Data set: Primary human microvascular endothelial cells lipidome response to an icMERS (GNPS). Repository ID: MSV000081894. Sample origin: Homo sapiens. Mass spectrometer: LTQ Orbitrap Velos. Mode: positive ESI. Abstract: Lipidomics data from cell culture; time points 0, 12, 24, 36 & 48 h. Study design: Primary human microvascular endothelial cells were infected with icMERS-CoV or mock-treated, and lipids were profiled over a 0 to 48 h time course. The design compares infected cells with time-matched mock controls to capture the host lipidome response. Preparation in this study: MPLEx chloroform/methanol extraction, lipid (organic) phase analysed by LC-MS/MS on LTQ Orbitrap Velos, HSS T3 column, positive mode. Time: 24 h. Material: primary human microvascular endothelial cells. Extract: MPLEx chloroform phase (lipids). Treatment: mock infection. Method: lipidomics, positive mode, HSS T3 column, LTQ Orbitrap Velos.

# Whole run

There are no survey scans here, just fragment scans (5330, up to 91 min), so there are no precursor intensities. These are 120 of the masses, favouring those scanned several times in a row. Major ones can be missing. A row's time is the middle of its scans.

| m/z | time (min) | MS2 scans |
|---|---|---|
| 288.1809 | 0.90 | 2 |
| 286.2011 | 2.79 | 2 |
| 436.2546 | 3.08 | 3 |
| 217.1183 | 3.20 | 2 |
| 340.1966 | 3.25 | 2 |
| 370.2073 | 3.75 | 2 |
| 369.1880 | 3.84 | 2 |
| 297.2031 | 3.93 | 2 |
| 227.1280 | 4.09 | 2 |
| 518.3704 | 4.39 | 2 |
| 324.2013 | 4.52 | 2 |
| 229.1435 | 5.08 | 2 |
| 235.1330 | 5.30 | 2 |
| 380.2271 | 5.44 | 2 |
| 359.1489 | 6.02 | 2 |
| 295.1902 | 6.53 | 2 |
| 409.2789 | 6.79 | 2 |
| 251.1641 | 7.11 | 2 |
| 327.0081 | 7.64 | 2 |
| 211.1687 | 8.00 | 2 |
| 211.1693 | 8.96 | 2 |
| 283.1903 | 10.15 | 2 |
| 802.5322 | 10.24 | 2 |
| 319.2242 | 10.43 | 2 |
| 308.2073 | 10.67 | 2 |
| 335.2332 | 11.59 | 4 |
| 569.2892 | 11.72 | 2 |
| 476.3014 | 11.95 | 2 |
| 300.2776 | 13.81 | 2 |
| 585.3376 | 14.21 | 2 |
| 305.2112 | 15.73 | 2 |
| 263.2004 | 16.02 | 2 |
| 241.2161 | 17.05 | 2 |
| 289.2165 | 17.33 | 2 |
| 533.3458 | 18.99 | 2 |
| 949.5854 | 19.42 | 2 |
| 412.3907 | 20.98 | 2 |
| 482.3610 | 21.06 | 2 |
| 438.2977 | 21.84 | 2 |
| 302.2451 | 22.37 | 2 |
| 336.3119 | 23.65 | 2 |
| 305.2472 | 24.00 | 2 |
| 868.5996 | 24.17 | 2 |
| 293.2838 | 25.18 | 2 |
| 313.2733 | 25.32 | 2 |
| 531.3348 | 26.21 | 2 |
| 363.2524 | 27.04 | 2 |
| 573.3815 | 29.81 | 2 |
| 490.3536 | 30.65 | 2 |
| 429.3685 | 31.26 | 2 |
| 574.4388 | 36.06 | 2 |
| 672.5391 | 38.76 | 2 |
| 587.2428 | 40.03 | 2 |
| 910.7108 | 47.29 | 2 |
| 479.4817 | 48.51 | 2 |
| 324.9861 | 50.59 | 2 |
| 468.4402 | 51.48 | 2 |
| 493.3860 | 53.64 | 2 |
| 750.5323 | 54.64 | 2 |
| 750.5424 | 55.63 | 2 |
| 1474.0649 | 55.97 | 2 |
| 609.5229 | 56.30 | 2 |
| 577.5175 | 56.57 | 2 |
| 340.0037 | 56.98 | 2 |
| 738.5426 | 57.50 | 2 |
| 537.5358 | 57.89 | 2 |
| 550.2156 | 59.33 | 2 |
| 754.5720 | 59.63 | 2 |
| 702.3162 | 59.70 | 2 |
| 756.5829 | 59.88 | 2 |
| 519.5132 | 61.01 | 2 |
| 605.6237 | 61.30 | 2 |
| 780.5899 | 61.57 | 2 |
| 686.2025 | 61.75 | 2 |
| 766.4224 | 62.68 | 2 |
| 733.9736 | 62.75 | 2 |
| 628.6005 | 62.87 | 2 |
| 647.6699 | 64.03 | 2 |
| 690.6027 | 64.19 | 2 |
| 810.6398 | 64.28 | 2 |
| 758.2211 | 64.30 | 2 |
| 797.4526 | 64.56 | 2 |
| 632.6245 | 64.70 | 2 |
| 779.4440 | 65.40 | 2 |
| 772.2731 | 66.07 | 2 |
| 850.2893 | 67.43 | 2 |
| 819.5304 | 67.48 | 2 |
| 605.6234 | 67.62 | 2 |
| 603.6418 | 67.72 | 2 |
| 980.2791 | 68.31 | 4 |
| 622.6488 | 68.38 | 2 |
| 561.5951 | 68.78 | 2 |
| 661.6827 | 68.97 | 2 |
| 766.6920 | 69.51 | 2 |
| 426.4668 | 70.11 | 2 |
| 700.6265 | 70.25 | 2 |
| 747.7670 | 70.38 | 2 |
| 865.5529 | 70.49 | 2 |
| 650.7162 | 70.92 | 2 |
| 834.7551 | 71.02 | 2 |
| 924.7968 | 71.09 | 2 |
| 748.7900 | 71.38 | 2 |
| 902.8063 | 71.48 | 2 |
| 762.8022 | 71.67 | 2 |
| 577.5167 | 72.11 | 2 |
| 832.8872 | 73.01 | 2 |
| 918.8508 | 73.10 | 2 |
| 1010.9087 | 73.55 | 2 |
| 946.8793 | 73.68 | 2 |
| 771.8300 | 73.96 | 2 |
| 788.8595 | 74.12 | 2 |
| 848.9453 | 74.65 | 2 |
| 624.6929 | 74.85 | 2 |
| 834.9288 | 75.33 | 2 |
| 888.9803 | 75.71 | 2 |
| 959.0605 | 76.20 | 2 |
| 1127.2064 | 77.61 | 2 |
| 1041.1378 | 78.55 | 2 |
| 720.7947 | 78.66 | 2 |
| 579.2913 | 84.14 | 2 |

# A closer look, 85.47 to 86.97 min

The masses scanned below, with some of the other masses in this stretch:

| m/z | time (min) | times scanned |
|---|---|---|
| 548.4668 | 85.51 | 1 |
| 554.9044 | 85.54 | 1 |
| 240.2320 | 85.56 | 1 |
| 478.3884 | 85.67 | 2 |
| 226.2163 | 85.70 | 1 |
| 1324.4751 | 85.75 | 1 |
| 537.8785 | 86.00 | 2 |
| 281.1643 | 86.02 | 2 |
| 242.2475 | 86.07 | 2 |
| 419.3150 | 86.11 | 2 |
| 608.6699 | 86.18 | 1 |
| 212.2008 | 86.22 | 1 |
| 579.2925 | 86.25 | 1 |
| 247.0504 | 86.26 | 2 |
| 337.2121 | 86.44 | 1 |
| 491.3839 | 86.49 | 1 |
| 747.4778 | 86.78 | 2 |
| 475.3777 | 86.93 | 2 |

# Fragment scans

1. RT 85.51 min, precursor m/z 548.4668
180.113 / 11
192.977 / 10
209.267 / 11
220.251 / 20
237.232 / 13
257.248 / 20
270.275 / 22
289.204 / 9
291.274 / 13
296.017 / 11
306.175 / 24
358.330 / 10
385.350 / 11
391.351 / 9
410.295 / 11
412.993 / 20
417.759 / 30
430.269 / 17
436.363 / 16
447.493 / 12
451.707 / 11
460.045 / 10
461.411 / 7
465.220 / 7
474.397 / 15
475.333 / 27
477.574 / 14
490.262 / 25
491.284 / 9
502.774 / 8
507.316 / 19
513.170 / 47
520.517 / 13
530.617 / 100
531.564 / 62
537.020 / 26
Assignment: Best ion formula, uncertain: C34H62NO4+. A better scan would help confirm this. Some main peaks are unassigned, so the spectrum may be mixed.

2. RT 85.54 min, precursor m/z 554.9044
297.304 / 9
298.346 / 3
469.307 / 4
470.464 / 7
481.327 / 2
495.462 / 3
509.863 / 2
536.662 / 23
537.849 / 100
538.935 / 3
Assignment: Likely inorganic or metal-containing ion. A better scan would help confirm this.

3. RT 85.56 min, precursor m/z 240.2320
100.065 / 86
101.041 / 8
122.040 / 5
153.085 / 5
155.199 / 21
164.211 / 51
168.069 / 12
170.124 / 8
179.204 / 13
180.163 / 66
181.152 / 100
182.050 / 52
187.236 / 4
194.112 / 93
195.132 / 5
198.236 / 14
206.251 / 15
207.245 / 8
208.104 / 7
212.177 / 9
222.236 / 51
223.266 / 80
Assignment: Best ion formula, uncertain: C15H30NO+. A better scan would help confirm this. Some main peaks are unassigned, so the spectrum may be mixed.

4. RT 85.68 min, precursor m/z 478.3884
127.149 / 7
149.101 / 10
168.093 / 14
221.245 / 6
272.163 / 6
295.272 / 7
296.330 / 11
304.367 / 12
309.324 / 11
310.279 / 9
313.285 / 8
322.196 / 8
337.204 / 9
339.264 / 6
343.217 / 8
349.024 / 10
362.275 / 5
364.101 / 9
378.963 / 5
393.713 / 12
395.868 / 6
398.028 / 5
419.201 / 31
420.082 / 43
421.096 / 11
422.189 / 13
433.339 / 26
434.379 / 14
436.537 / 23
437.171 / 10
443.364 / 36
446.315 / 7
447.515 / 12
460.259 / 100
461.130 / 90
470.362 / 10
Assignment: Best ion formula, uncertain: C29H52NO4+. A better scan would help confirm this. Some main peaks are unassigned, so the spectrum may be mixed.

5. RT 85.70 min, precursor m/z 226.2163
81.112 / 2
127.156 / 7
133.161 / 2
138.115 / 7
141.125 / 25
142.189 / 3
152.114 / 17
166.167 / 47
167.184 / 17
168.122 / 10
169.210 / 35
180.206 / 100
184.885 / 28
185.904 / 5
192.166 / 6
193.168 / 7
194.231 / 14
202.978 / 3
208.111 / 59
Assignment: Best ion formula, uncertain: C14H28NO+. A better scan would help confirm this. Some main peaks are unassigned, so the spectrum may be mixed.

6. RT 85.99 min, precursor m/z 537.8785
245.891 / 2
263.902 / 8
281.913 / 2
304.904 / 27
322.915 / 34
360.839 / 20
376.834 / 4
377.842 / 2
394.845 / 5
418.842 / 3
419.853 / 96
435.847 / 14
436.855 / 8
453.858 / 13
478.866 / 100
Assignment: Likely inorganic or metal-containing ion.

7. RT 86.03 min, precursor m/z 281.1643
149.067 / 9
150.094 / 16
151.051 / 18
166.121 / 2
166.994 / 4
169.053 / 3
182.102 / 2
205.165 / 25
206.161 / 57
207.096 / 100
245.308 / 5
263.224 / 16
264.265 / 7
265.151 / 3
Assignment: Best ion formula, uncertain: C18H21N2O+. A better scan would help confirm this. Some main peaks are unassigned, so the spectrum may be mixed.

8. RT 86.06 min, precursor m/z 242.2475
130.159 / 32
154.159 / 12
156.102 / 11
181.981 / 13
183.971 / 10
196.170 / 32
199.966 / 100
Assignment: Best ion formula, uncertain: C15H32NO+. A better scan would help confirm this.

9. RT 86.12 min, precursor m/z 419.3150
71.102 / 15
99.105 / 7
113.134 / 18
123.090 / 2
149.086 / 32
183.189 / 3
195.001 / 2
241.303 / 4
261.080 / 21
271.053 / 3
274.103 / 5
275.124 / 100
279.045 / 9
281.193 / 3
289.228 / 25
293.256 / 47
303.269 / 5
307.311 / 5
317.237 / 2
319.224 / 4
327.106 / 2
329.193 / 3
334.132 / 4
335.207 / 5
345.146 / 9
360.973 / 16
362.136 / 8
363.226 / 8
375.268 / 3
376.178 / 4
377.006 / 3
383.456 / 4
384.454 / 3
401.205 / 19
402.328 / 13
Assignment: Best ion formula, uncertain: C26H43O4+. A better scan would help confirm this. Some main peaks are unassigned, so the spectrum may be mixed.

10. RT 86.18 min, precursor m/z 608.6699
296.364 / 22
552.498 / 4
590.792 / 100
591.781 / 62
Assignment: Likely inorganic or metal-containing ion. A better scan would help confirm this.

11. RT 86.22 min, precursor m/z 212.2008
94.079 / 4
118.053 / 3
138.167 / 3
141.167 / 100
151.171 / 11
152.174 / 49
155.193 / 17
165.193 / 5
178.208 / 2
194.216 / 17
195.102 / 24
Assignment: Best ion formula, uncertain: C13H26NO+. Some main peaks are unassigned, so the spectrum may be mixed.

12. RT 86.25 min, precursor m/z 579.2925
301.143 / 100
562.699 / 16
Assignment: Best ion formula, uncertain: C32H44NaO8+.
Fragment ions: m/z 301.143 C18H21O4+

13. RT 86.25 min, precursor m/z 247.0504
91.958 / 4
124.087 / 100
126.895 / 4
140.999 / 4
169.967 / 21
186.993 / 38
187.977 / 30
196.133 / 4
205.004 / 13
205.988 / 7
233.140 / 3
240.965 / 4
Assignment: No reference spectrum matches. No confident formula. Precursor loses C3H6 to 205.004, C3H9N to 187.977. By mass alone: 124.087 C6H10N3+.

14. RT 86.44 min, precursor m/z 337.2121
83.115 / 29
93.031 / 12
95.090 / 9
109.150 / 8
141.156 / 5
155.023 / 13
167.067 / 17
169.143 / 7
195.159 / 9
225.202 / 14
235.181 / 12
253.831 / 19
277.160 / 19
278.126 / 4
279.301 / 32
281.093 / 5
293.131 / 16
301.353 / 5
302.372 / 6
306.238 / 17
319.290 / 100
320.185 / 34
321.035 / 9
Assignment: Best ion formula, uncertain: C18H29N2O4+. Some main peaks are unassigned, so the spectrum may be mixed.

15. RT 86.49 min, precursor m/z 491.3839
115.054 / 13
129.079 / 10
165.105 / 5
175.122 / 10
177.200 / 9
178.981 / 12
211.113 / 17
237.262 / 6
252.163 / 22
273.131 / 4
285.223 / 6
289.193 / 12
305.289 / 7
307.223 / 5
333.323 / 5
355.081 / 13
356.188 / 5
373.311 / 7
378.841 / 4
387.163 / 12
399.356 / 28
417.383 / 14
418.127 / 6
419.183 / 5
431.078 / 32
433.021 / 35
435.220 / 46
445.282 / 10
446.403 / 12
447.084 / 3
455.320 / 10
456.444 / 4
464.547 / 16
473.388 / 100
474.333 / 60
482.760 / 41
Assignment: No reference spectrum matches. No confident formula. Precursor loses C2H2O3 to 417.383. By mass alone: 115.054 C9H7+.

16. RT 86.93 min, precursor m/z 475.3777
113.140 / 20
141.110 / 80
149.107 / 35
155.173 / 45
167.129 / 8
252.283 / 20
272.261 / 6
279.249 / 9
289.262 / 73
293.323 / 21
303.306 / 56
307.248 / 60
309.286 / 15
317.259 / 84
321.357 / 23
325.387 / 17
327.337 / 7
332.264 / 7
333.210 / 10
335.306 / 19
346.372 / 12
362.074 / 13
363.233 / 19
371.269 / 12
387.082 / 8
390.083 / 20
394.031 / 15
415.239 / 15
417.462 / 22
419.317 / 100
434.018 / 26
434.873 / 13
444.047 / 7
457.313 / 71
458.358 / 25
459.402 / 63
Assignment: Best ion formula, uncertain: C30H51O4+. Some main peaks are unassigned, so the spectrum may be mixed.

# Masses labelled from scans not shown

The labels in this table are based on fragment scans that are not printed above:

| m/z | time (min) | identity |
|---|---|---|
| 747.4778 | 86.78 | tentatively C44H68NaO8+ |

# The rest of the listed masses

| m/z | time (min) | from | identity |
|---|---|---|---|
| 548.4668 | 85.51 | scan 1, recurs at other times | tentatively C34H62NO4+ (the spectrum may be mixed) (perhaps background, or a peak's tail) |
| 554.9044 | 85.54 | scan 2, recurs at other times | probably an inorganic or metal-containing ion (perhaps background, or a peak's tail) |
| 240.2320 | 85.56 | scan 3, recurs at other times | tentatively C15H30NO+ (the spectrum may be mixed) (perhaps background, or a peak's tail) |
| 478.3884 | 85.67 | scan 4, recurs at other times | tentatively C29H52NO4+ (the spectrum may be mixed) (perhaps background, or a peak's tail) |
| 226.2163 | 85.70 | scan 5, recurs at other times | tentatively C14H28NO+ (the spectrum may be mixed) (perhaps background, or a peak's tail) |
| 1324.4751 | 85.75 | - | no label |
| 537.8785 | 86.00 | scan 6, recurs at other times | probably an inorganic or metal-containing ion (perhaps background, or a peak's tail) |
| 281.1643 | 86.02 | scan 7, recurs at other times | tentatively C18H21N2O+ (the spectrum may be mixed) (perhaps background, or a peak's tail) |
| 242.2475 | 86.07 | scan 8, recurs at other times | tentatively C15H32NO+ (perhaps background, or a peak's tail) |
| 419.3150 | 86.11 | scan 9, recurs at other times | tentatively C26H43O4+ (the spectrum may be mixed) (perhaps background, or a peak's tail) |
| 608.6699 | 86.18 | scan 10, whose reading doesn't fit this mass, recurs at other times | no label (perhaps background, or a peak's tail) |
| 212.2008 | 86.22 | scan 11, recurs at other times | tentatively C13H26NO+ (the spectrum may be mixed) (perhaps background, or a peak's tail) |
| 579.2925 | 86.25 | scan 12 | tentatively C32H44NaO8+ |
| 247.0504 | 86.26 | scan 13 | no label |
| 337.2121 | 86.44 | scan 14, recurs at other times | tentatively C18H29N2O4+ (the spectrum may be mixed) (perhaps background, or a peak's tail) |
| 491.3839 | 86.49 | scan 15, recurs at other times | no label (perhaps background, or a peak's tail) |
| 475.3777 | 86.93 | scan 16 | tentatively C30H51O4+ (the spectrum may be mixed) |